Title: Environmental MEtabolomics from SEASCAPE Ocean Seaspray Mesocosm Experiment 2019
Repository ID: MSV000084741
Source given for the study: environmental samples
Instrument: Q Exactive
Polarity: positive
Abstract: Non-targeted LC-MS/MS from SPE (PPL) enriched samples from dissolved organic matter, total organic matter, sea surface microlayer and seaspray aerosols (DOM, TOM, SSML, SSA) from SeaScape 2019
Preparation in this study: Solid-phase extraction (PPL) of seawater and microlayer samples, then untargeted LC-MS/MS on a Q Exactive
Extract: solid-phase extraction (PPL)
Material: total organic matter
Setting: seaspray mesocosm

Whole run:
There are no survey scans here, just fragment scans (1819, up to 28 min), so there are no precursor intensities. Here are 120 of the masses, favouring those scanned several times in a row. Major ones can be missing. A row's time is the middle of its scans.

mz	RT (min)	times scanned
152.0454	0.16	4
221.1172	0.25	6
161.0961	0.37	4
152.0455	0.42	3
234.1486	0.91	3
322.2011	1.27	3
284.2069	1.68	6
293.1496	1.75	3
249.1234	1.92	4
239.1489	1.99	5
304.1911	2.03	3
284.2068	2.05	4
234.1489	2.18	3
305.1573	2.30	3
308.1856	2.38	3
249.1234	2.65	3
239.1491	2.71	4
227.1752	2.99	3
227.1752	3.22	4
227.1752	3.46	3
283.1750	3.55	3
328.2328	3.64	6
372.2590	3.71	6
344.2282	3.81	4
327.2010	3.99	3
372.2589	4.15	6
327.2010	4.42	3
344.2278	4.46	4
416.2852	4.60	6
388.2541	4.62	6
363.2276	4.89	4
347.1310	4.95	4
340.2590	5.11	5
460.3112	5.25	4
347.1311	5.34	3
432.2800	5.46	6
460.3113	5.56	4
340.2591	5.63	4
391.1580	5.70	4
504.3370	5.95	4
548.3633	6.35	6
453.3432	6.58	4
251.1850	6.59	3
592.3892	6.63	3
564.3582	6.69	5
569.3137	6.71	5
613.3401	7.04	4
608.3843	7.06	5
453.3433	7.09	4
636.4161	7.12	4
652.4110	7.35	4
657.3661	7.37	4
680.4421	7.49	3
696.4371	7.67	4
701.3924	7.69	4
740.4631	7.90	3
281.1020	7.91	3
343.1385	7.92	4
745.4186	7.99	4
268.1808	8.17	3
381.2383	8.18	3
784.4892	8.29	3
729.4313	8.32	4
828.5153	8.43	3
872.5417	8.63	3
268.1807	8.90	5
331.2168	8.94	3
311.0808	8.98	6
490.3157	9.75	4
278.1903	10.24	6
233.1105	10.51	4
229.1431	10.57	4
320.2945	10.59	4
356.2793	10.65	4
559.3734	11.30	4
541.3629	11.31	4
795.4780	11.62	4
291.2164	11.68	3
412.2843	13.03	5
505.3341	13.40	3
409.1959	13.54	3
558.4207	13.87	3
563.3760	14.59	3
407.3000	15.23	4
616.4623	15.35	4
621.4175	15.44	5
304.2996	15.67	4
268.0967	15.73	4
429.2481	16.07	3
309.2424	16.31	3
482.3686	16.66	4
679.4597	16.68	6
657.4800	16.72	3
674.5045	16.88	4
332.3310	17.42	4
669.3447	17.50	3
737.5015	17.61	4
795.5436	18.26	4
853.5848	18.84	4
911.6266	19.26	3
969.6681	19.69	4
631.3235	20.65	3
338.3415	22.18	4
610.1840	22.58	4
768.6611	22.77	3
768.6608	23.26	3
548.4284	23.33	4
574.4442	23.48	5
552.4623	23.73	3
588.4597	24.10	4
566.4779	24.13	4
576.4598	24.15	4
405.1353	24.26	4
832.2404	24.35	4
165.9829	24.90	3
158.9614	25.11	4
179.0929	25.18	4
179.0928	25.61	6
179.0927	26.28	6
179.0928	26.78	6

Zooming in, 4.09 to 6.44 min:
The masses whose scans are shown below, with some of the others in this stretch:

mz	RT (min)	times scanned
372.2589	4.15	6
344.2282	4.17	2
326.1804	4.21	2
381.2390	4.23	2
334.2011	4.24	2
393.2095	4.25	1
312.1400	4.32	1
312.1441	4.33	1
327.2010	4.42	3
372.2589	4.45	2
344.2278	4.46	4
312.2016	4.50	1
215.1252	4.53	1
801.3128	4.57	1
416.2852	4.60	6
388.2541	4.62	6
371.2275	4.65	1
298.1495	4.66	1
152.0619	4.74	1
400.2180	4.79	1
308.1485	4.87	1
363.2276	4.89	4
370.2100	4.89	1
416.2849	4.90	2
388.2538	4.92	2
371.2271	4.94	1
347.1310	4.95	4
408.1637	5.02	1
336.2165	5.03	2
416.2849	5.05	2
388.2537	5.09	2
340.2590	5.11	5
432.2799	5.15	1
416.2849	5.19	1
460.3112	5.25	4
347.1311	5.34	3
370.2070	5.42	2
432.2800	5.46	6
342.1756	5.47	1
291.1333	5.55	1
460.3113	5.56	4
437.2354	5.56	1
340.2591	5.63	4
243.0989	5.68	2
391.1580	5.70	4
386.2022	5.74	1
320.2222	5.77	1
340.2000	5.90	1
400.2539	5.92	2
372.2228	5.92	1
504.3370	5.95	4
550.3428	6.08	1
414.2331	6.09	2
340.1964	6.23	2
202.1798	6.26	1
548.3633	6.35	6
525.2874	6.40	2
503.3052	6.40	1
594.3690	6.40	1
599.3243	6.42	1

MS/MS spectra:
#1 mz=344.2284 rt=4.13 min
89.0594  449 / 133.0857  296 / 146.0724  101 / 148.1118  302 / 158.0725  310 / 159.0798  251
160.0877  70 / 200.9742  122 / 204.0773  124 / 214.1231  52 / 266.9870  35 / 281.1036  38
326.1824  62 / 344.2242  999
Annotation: The ion is C14H34NO8+. Class: Organooxygen compounds.
Peaks:
  m/z 344.2242 precursor
  m/z 160.0877 C11H12O+•
  m/z 159.0798 C11H11O+
  m/z 158.0725 C11H10O+•
  m/z 146.0724 C10H10O+•
  m/z 133.0857 C6H13O3+
  m/z 89.0594 C4H9O2+

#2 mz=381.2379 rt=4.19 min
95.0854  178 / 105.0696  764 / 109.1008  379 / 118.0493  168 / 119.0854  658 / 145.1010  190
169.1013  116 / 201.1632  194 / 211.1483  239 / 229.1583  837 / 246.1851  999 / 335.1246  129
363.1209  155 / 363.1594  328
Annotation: Tentative formulas, best first: C20H33N2O5+, score 0.54. Top candidate: [M+H]+ of C20H32N2O5. Assuming C20H33N2O5+: fragments: 246.1851 C16H24NO+, 229.1583 C16H21O+, 201.1632 C15H21+, 169.1013 C13H13+, 145.1010 C11H13+, 119.0854 C9H11+, 118.0493 C4H8NO3+, 109.1008 C8H13+, 105.0696 C8H9+, 95.0854 C7H11+.

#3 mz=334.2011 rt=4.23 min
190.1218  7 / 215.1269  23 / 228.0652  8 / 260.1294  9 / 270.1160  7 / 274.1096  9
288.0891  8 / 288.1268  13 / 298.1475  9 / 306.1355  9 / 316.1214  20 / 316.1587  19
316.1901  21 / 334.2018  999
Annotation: Tentatively Drotebanol, COc1ccc2c(c1OC)C13CCN(C)C(C2)C1(O)CCC(O)C3 (C19H27NO4, [M+H]+).

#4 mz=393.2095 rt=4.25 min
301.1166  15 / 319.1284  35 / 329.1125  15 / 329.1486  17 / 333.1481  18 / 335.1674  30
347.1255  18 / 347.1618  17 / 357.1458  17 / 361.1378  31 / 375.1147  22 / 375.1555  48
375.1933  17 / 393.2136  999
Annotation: Unknown.

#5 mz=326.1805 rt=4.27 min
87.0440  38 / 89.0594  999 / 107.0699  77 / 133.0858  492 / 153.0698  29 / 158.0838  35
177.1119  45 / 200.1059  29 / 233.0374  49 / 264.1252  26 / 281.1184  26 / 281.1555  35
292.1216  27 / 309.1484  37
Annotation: The ion is C13H28NO8+.
Peaks:
  m/z 177.1119 C8H17O4+
  m/z 133.0858 C6H13O3+
  m/z 107.0699 C4H11O3+
  m/z 89.0594 C4H9O2+

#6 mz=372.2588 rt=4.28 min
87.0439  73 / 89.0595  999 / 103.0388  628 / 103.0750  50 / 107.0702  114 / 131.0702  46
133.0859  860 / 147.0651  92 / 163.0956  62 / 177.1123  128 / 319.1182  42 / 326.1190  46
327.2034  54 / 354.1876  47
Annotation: Ion C16H38NO8+, likely [M+NH4]+ of C16H34O8; structure open.
Peaks:
  m/z 177.1123 C8H17O4+
  m/z 163.0956 C7H15O4+
  m/z 147.0651 C6H11O4+
  m/z 133.0859 C6H13O3+
  m/z 131.0702 C6H11O3+
  m/z 107.0702 C4H11O3+
  m/z 103.0750 C5H11O2+
  m/z 103.0388 C4H7O3+
  m/z 89.0595 C4H9O2+
  m/z 87.0439 C4H7O2+
Chance of each structure for C16H34O8 [M+NH4]+:
  CCOCCOCCOCCOCCOCCOCCOCCO 13%
  other 87%

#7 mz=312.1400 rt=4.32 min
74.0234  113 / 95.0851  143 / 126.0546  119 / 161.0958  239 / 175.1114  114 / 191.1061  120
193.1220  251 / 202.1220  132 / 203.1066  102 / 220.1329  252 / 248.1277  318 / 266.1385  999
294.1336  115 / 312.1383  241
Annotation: Small ions: 126.0546 C6H8NO2+, 95.0851 C7H11+, 74.0234 C2H4NO2+.

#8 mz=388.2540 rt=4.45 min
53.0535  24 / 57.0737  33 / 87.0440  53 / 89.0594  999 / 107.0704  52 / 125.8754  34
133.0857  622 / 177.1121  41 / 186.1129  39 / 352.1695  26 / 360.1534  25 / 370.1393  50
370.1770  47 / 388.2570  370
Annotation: Likely Octaethylene glycol, OCCOCCOCCOCCOCCOCCOCCOCCO (C16H34O9, [M+NH4]+). Class: Organooxygen compounds.
Peaks:
  m/z 388.2570 precursor
  m/z 177.1121 C8H17O4+
  m/z 133.0857 C6H13O3+
  m/z 107.0704 C4H11O3+
  m/z 89.0594 C4H9O2+
  m/z 87.0440 C4H7O2+
Chance of each structure for C16H34O9 [M+NH4]+:
  Octaethylene glycol, OCCOCCOCCOCCOCCOCCOCCOCCO 89%
  other 11%

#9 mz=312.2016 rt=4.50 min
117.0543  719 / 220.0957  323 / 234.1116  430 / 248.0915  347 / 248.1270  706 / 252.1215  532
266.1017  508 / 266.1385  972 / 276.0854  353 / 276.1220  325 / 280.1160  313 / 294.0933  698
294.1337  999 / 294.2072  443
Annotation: The ion is C13H30NO7+. A better scan would help confirm this.

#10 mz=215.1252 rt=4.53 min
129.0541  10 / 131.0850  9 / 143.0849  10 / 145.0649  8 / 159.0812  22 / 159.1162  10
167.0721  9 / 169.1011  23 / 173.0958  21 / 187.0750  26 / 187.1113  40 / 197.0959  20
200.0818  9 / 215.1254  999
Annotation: No annotation.

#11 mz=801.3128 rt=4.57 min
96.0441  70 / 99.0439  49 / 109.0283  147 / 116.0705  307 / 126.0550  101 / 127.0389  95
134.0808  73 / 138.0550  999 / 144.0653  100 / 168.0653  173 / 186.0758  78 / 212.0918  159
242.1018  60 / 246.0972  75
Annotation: Ion formula probably C32H53N2O21+.
Peaks:
  m/z 246.0972 C10H16NO6+
  m/z 242.1018 C11H16NO5+
  m/z 212.0918 C10H14NO4+
  m/z 186.0758 C8H12NO4+
  m/z 168.0653 C8H10NO3+
  m/z 144.0653 C6H10NO3+
  m/z 138.0550 C7H8NO2+
  m/z 134.0808 C5H12NO3+
  m/z 127.0389 C6H7O3+
  m/z 126.0550 C6H8NO2+
  m/z 116.0705 C5H10NO2+
  m/z 109.0283 C6H5O2+
  m/z 99.0439 C5H7O2+
  m/z 96.0441 C5H6NO+

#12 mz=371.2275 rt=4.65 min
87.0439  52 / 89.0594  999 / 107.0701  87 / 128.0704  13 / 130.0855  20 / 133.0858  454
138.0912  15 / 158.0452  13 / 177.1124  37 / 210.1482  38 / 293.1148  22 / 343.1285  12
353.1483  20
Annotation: This mass peaks at the same time as that of scan 8, and together they fit one molecule, C16H34O9, as [M+NH4]+ there and [M+H]+ here. Likely Octaethylene glycol, OCCOCCOCCOCCOCCOCCOCCOCCO (C16H34O9, [M+H]+). Class: Organooxygen compounds.
Peaks:
  m/z 133.0858 C6H13O3+
  m/z 107.0701 C4H11O3+
  m/z 89.0594 C4H9O2+
  m/z 87.0439 C4H7O2+
Chance of each structure for C16H34O9 [M+H]+:
  Octaethylene glycol, OCCOCCOCCOCCOCCOCCOCCOCCO 77%
  other 23%

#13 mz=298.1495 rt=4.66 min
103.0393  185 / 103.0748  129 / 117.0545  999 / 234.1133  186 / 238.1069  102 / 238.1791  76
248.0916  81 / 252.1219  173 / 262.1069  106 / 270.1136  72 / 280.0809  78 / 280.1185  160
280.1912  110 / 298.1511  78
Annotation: Ion formula probably C11H24NO8+. This ion alone may not settle the call.
Peaks:
  m/z 298.1511 precursor
  m/z 117.0545 C5H9O3+
  m/z 103.0748 C5H11O2+
  m/z 103.0393 C4H7O3+

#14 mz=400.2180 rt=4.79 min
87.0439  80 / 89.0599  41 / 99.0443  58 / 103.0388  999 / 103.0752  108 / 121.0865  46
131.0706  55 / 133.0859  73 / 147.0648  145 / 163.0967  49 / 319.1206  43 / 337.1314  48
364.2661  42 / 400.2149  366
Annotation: Ion formula probably C16H34NO10+. Class: Carboxylic acids and derivatives.
Peaks:
  m/z 400.2149 precursor
  m/z 163.0967 C7H15O4+
  m/z 147.0648 C6H11O4+
  m/z 133.0859 C6H13O3+
  m/z 131.0706 C6H11O3+
  m/z 121.0865 C5H13O3+
  m/z 103.0752 C5H11O2+
  m/z 103.0388 C4H7O3+
  m/z 99.0443 C5H7O2+
  m/z 89.0599 C4H9O2+
  m/z 87.0439 C4H7O2+
Chance of each structure for C16H30O10 [M+NH4]+:
  COC(=O)CCOCCOCCOCCOCCOCCOCC(=O)O 22%
  COC(=O)COCCOCCOCCOCCOCCOCC(=O)OC 6%
  O=C(O)CCOCCOCCOCCOCCOCCOCCC(=O)O 5%
  other 67%

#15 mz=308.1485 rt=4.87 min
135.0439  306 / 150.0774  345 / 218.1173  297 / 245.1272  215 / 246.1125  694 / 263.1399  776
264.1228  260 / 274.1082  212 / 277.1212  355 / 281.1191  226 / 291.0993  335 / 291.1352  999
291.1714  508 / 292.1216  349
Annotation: Probably not a sample metabolite as such: calcium adduct ion, CaC10H26N3O5+.

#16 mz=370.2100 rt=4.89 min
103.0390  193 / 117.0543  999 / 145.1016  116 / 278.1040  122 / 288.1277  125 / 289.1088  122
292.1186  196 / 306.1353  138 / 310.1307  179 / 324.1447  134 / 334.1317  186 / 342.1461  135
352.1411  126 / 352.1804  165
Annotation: Small ions: 117.0543 C5H9O3+, 103.0390 C4H7O3+.

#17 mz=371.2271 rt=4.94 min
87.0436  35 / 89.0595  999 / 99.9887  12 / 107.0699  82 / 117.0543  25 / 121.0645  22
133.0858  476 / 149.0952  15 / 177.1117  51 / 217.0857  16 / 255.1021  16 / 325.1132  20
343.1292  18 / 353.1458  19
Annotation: Likely Octaethylene glycol, OCCOCCOCCOCCOCCOCCOCCOCCO (C16H34O9, [M+H]+). Class: Organooxygen compounds.
Peaks:
  m/z 177.1117 C8H17O4+
  m/z 133.0858 C6H13O3+
  m/z 107.0699 C4H11O3+
  m/z 89.0595 C4H9O2+
Chance of each structure for C16H34O9 [M+H]+:
  Octaethylene glycol, OCCOCCOCCOCCOCCOCCOCCOCCO 77%
  other 23%

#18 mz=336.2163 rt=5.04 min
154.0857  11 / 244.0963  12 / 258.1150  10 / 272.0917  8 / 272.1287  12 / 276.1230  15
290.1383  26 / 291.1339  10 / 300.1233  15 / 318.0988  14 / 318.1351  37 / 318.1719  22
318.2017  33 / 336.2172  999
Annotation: Probably not a sample metabolite as such: calcium adduct ion, CaC13H34N3O4+.

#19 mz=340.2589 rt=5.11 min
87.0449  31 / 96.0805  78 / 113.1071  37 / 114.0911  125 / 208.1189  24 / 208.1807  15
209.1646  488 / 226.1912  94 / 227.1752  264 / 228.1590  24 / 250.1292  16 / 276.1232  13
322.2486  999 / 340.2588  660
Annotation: Likely O=C1CCCCCNC(=O)CCCCCNC(=O)CCCCCN1 (C18H33N3O3, [M+H]+).
Peaks:
  m/z 340.2588 precursor
  m/z 322.2486 C18H32N3O2+ (loss of H2O)
  m/z 227.1752 C12H23N2O2+
  m/z 226.1912 C12H24N3O+
  m/z 209.1646 C12H21N2O+
  m/z 114.0911 C6H12NO+
  m/z 96.0805 C6H10N+
Chance of each structure for C18H33N3O3 [M+H]+:
  O=C1CCCCCNC(=O)CCCCCNC(=O)CCCCCN1 73%
  other 27%

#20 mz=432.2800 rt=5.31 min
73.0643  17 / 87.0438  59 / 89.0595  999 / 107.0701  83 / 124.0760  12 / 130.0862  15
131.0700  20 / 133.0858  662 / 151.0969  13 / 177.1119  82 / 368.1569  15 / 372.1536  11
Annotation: Likely Nonaethylene glycol, OCCOCCOCCOCCOCCOCCOCCOCCOCCO (C18H38O10, [M+NH4]+). Class: Organooxygen compounds.
Peaks:
  m/z 177.1119 C8H17O4+
  m/z 133.0858 C6H13O3+
  m/z 107.0701 C4H11O3+
  m/z 89.0595 C4H9O2+
  m/z 87.0438 C4H7O2+
Chance of each structure for C18H38O10 [M+NH4]+:
  Nonaethylene glycol, OCCOCCOCCOCCOCCOCCOCCOCCOCCO 86%
  other 14%

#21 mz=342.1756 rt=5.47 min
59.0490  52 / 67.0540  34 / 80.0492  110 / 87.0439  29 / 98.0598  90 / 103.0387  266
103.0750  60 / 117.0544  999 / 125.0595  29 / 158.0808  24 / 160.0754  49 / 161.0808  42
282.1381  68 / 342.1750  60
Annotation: Ion formula probably C13H28NO9+.
Peaks:
  m/z 342.1750 precursor
  m/z 161.0808 C7H13O4+
  m/z 160.0754 C10H10NO+
  m/z 117.0544 C5H9O3+
  m/z 103.0750 C5H11O2+
  m/z 103.0387 C4H7O3+
  m/z 59.0490 C3H7O+
Chance of each structure for C13H24O9 [M+NH4]+:
  COC(=O)COCCOCCOCCOCCOCC(=O)O 27%
  other 73%

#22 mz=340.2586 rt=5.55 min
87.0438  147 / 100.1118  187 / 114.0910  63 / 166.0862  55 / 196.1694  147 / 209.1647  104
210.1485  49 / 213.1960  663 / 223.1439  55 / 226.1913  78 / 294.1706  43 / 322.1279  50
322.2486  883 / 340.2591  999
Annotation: Ion C18H34N3O3+, likely [M+H]+ of C18H33N3O3; structure open.
Peaks:
  m/z 340.2591 precursor
  m/z 322.2486 C18H32N3O2+ (loss of H2O)
  m/z 226.1913 C12H24N3O+
  m/z 223.1439 C12H19N2O2+
  m/z 213.1960 C12H25N2O+
  m/z 210.1485 C12H20NO2+
  m/z 209.1647 C12H21N2O+
  m/z 196.1694 C12H22NO+
  m/z 166.0862 C9H12NO2+
  m/z 114.0910 C6H12NO+
  m/z 100.1118 C6H14N+
  m/z 87.0438 C4H7O2+
Chance of each structure for C18H33N3O3 [M+H]+:
  O=C1CCCCCNC(=O)CCCCCNC(=O)CCCCCN1 19%
  O=C1CCCCCNC(=O)CCCCC(=O)NCCCCCCN1 (in silico) 10%
  other 71%

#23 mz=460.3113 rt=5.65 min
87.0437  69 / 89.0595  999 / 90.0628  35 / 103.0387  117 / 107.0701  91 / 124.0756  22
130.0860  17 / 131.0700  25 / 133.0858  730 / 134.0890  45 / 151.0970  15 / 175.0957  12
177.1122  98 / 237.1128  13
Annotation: Tentatively PEG-10EO, CCOCCOCCOCCOCCOCCOCCOCCOCCOCCO (C20H42O10, [M+NH4]+). Class: Organooxygen compounds.
Peaks:
  m/z 177.1122 C8H17O4+
  m/z 133.0858 C6H13O3+
  m/z 107.0701 C4H11O3+
  m/z 103.0387 C4H7O3+
  m/z 89.0595 C4H9O2+
  m/z 87.0437 C4H7O2+
Chance of each structure for C20H42O10 [M+NH4]+:
  PEG-10EO, CCOCCOCCOCCOCCOCCOCCOCCOCCOCCO 53%
  other 47%

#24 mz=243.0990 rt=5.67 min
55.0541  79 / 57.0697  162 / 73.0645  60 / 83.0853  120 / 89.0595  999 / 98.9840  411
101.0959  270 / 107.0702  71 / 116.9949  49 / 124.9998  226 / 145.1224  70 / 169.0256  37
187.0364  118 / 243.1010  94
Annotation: Tentatively 2-(2-butoxyethoxy)ethyl dihydrogen phosphate, CCCCOCCOCCOP(=O)(O)O (C8H19O6P, [M+H]+). Class: Organic phosphoric acids and derivatives.
Peaks:
  m/z 243.1010 precursor
  m/z 187.0364 C4H12O6P+ (loss of C4H8)
  m/z 145.1224 C8H17O2+ (loss of H3PO4)
  m/z 124.9998 C2H6O4P+
  m/z 107.0702 C4H11O3+
  m/z 101.0959 C6H13O+
  m/z 98.9840 H4O4P+
  m/z 89.0595 C4H9O2+
  m/z 83.0853 C6H11+
  m/z 73.0645 C4H9O+
  m/z 57.0697 C4H9+
  m/z 55.0541 C4H7+
Chance of each structure for C8H19O6P [M+H]+:
  2-(2-butoxyethoxy)ethyl dihydrogen phosphate, CCCCOCCOCCOP(=O)(O)O 67%
  other 33%

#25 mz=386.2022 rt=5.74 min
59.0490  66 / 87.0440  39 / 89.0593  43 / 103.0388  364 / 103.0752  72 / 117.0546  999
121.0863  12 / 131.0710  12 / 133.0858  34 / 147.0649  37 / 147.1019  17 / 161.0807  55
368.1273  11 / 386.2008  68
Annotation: Ion C15H32NO10+, likely [M+NH4]+ of C15H28O10; structure open. Class: Carboxylic acids and derivatives.
Peaks:
  m/z 386.2008 precursor
  m/z 161.0807 C7H13O4+
  m/z 117.0546 C5H9O3+
  m/z 103.0752 C5H11O2+
  m/z 103.0388 C4H7O3+
  m/z 89.0593 C4H9O2+
  m/z 59.0490 C3H7O+
Chance of each structure for C15H28O10 [M+NH4]+:
  COC(=O)COCCOCCOCCOCCOCCOCC(=O)O 26%
  other 74%

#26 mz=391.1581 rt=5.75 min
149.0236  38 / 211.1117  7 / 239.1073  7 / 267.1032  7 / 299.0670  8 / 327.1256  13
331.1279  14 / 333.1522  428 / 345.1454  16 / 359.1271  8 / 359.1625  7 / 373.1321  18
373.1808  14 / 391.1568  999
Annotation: Elutes with scan 25, and together they fit one molecule, C15H28O10, as [M+NH4]+ there and [M+Na]+ here. That would make the ion C15H28NaO10+.
Peaks:
  m/z 391.1568 precursor
  m/z 333.1522 C13H26NaO8+ (loss of C2H2O2)
  m/z 149.0236 C8H5O3+

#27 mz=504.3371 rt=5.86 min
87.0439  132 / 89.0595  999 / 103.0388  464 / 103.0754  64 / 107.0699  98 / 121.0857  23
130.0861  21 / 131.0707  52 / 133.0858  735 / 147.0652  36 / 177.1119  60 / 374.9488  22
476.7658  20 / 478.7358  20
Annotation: Ion C22H50NO11+, likely [M+NH4]+ of C22H46O11; structure open. Class: Organooxygen compounds.
Peaks:
  m/z 177.1119 C8H17O4+
  m/z 133.0858 C6H13O3+
  m/z 131.0707 C6H11O3+
  m/z 107.0699 C4H11O3+
  m/z 103.0754 C5H11O2+
  m/z 103.0388 C4H7O3+
  m/z 89.0595 C4H9O2+
  m/z 87.0439 C4H7O2+

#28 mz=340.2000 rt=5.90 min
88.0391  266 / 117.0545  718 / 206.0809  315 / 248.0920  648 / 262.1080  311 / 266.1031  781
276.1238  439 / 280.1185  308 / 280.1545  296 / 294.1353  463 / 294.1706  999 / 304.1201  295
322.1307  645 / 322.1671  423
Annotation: Small ions: 117.0545 C5H9O3+, 88.0391 C3H6NO2+.

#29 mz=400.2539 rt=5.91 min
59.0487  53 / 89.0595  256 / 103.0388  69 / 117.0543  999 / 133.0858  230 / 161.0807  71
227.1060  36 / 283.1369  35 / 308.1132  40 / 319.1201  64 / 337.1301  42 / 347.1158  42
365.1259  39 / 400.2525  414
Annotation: Ion C17H38NO9+, likely [M+NH4]+ of C17H34O9; structure open. Class: Carboxylic acids and derivatives.
Peaks:
  m/z 400.2525 precursor
  m/z 161.0807 C7H13O4+
  m/z 133.0858 C6H13O3+
  m/z 117.0543 C5H9O3+
  m/z 103.0388 C4H7O3+
  m/z 89.0595 C4H9O2+
  m/z 59.0487 C3H7O+
Chance of each structure for C17H34O9 [M+NH4]+:
  CCOCCOCCOCCOCCOCCOCCOCC(=O)OC 50%
  CCOC(=O)CCOCCOCCOCCOCCOCCOCCO 14%
  other 36%

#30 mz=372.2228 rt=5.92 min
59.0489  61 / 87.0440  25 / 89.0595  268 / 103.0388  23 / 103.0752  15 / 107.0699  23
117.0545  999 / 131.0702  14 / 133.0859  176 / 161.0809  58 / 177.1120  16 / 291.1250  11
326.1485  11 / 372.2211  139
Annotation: Likely COC(=O)COCCOCCOCCOCCOCCOCCO (C15H30O9, [M+NH4]+). Class: Carboxylic acids and derivatives.
Peaks:
  m/z 372.2211 precursor
  m/z 161.0809 C7H13O4+
  m/z 133.0859 C6H13O3+
  m/z 117.0545 C5H9O3+
  m/z 89.0595 C4H9O2+
  m/z 59.0489 C3H7O+
Chance of each structure for C15H30O9 [M+NH4]+:
  COC(=O)COCCOCCOCCOCCOCCOCCO 73%
  O=C(O)CCOCCOCCOCCOCCOCCOCCO 5%
  other 22%

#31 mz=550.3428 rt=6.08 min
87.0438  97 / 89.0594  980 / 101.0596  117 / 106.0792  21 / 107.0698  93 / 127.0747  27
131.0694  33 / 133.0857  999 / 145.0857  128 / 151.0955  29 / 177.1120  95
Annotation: Tentatively OCCOCCOCCOCC(COCCOCCO)(COCCOCCO)COCCOCCO or a related isomer (C23H48O13, [M+NH4]+).
Peaks:
  m/z 177.1120 C8H17O4+
  m/z 145.0857 C7H13O3+
  m/z 133.0857 C6H13O3+
  m/z 107.0698 C4H11O3+
  m/z 101.0596 C5H9O2+
  m/z 89.0594 C4H9O2+
  m/z 87.0438 C4H7O2+

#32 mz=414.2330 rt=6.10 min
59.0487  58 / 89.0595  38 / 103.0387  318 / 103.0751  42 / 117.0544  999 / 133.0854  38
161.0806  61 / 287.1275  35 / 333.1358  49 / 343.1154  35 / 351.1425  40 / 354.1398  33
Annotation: Ion C17H36NO10+, likely [M+NH4]+ of C17H32O10; structure open. Class: Carboxylic acids and derivatives.
Peaks:
  m/z 161.0806 C7H13O4+
  m/z 117.0544 C5H9O3+
  m/z 103.0751 C5H11O2+
  m/z 103.0387 C4H7O3+
  m/z 59.0487 C3H7O+
Chance of each structure for C17H32O10 [M+NH4]+:
  COC(=O)CCOCCOCCOCCOCCOCCOCC(=O)OC 19%
  COC(=O)CCOCCOCCOCCOCCOCCOCCC(=O)O 9%
  CCOC(=O)COCCOCCOCCOCCOCCOCC(=O)OC (in silico) 8%
  other 64%

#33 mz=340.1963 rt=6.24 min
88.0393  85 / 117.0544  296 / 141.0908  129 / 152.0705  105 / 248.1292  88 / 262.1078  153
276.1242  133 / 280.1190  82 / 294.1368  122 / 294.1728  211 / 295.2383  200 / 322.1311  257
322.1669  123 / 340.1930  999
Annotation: Small ions: 117.0544 C5H9O3+, 88.0393 C3H6NO2+.

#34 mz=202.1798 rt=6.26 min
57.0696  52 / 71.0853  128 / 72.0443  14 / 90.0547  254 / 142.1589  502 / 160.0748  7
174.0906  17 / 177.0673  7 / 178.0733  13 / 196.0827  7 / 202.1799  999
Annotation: Ion C11H24NO2+, likely [M+H]+ of C11H23NO2; structure open. Class: Carboxylic acids and derivatives.
Peaks:
  m/z 202.1799 precursor
  m/z 142.1589 C9H20N+ (loss of C2H4O2)
  m/z 90.0547 C3H8NO2+
  m/z 71.0853 C5H11+
  m/z 57.0696 C4H9+

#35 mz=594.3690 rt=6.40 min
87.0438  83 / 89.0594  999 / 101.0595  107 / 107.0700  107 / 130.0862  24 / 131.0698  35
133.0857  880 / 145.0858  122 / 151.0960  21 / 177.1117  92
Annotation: Ion C25H56NO14+, likely [M+NH4]+ of C25H52O14; structure open. Class: Glycerolipids.
Peaks:
  m/z 177.1117 C8H17O4+
  m/z 145.0858 C7H13O3+
  m/z 133.0857 C6H13O3+
  m/z 107.0700 C4H11O3+
  m/z 101.0595 C5H9O2+
  m/z 89.0594 C4H9O2+
  m/z 87.0438 C4H7O2+
Chance of each structure for C25H52O14 [M+NH4]+:
  OCCOCCOCCOCCOCCOCCOCC(O)COCCOCCOCCOCCOCCO (in silico) 7%
  OCCOCCOCCOCCOCCOCCOCCOCCOCCOCCOCCOCC(O)CO (in silico) 5%
  COC(O)COCCOCCOCCOCCOCCOCCOCCOCCOCCOCCOCCO 4%
  OCCOCCOCCOCCOCCOCCOCCOCC(O)COCCOCCOCCOCCO (in silico) 3%
  other 81%

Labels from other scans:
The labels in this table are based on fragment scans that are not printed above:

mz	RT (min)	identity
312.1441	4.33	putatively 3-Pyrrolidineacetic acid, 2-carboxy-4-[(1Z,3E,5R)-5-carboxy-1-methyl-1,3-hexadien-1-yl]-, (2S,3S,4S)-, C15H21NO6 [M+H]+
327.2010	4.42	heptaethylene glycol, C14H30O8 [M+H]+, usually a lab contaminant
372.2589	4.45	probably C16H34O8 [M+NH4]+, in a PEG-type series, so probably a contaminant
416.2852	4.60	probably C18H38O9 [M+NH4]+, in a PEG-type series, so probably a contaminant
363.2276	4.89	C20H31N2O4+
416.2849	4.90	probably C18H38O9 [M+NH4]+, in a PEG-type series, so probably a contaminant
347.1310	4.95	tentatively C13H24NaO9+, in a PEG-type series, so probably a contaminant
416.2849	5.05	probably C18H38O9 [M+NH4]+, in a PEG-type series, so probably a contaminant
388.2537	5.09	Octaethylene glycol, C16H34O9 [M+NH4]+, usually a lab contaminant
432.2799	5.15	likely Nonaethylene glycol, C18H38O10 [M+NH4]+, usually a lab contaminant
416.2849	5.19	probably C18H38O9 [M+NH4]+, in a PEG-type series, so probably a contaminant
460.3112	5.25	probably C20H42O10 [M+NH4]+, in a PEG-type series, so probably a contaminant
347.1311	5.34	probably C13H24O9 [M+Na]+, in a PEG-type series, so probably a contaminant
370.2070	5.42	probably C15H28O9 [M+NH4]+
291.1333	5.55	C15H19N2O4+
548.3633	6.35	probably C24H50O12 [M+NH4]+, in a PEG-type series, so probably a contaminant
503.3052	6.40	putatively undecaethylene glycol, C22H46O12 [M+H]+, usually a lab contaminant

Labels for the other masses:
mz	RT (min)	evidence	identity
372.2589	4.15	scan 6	probably C16H34O8 [M+NH4]+, in a PEG-type series, so probably a contaminant
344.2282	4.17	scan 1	C14H34NO8+
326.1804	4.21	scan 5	C13H28NO8+
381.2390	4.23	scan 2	unassigned
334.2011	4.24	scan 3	tentatively Drotebanol, C19H27NO4 [M+H]+
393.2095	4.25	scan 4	unassigned
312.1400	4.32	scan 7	unassigned
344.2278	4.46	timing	probably [M+NH4]+ of the molecule that gives 327.2010 (heptaethylene glycol), usually a lab contaminant
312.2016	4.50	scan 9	probably C13H30NO7+
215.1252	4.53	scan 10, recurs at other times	unassigned (perhaps background, or a peak's tail)
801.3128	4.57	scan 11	tentatively C32H53N2O21+
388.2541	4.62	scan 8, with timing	probably [M+NH4]+ of the molecule that gives 371.2275 (likely Octaethylene glycol), usually a lab contaminant
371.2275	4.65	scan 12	likely Octaethylene glycol, C16H34O9 [M+H]+, usually a lab contaminant
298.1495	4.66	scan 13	tentatively C11H24NO8+
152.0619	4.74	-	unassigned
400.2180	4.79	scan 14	tentatively C16H34NO10+
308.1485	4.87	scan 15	probably a calcium adduct ion
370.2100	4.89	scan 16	unassigned
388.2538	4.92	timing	probably [M+NH4]+ of the molecule that gives 371.2271 (likely Octaethylene glycol), usually a lab contaminant
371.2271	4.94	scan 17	likely Octaethylene glycol, C16H34O9 [M+H]+, usually a lab contaminant
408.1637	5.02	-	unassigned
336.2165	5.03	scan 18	probably a calcium adduct ion
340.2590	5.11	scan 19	likely O=C1CCCCCNC(=O)CCCCCNC(=O)CCCCCN1, C18H33N3O3 [M+H]+, usually a lab contaminant
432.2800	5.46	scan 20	likely Nonaethylene glycol, C18H38O10 [M+NH4]+, usually a lab contaminant
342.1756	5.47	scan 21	tentatively C13H28NO9+
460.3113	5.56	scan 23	tentatively PEG-10EO, C20H42O10 [M+NH4]+, usually a lab contaminant
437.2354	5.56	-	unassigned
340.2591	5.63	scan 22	probably C18H33N3O3 [M+H]+
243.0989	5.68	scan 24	tentatively 2-(2-butoxyethoxy)ethyl dihydrogen phosphate, C8H19O6P [M+H]+, usually a lab contaminant
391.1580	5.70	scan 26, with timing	probably [M+Na]+ of the molecule that gives 386.2022 (C15H28O10)
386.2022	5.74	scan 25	probably C15H28O10 [M+NH4]+
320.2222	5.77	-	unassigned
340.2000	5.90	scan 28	unassigned
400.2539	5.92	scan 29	probably C17H34O9 [M+NH4]+
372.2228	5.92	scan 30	likely COC(=O)COCCOCCOCCOCCOCCOCCO, C15H30O9 [M+NH4]+, usually a lab contaminant
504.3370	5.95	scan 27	probably C22H46O11 [M+NH4]+, in a PEG-type series, so probably a contaminant
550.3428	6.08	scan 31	tentatively OCCOCCOCCOCC(COCCOCCO)(COCCOCCO)COCCOCCO or an isomer, C23H48O13 [M+NH4]+, usually a lab contaminant
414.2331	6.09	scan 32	probably C17H32O10 [M+NH4]+
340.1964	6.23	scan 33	unassigned
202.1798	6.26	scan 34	probably C11H23NO2 [M+H]+
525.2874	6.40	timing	probably [M+Na]+ of the molecule that gives 503.3052 (putatively undecaethylene glycol), usually a lab contaminant
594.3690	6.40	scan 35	probably C25H52O14 [M+NH4]+, in a PEG-type series, so probably a contaminant
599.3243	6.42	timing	probably [M+Na]+ of the molecule that gives 594.3690 (C25H52O14), in a PEG-type series, so probably a contaminant

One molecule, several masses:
- At 4.42 min, 2 masses probably come from one molecule, heptaethylene glycol (C14H30O8), usually a lab contaminant: 327.2010 [M+H]+ and 344.2278 [M+NH4]+.
- At 4.65 min, 2 masses probably come from one molecule, likely Octaethylene glycol (C16H34O9), usually a lab contaminant: 371.2275 [M+H]+ and 388.2541 [M+NH4]+.
- At 4.94 min, 2 masses probably come from one molecule, likely Octaethylene glycol (C16H34O9), usually a lab contaminant: 371.2271 [M+H]+ and 388.2538 [M+NH4]+.
- At 5.74 min, 2 masses probably come from one molecule, C15H28O10: 386.2022 [M+NH4]+ and 391.1580 [M+Na]+.
- At 6.40 min, 2 masses probably come from one molecule, putatively undecaethylene glycol (C22H46O12), usually a lab contaminant: 503.3052 [M+H]+ and 525.2874 [M+Na]+.
- At 6.40 min, 2 masses probably come from one molecule, C25H52O14, in a PEG-type series, so probably a contaminant: 594.3690 [M+NH4]+ and 599.3243 [M+Na]+.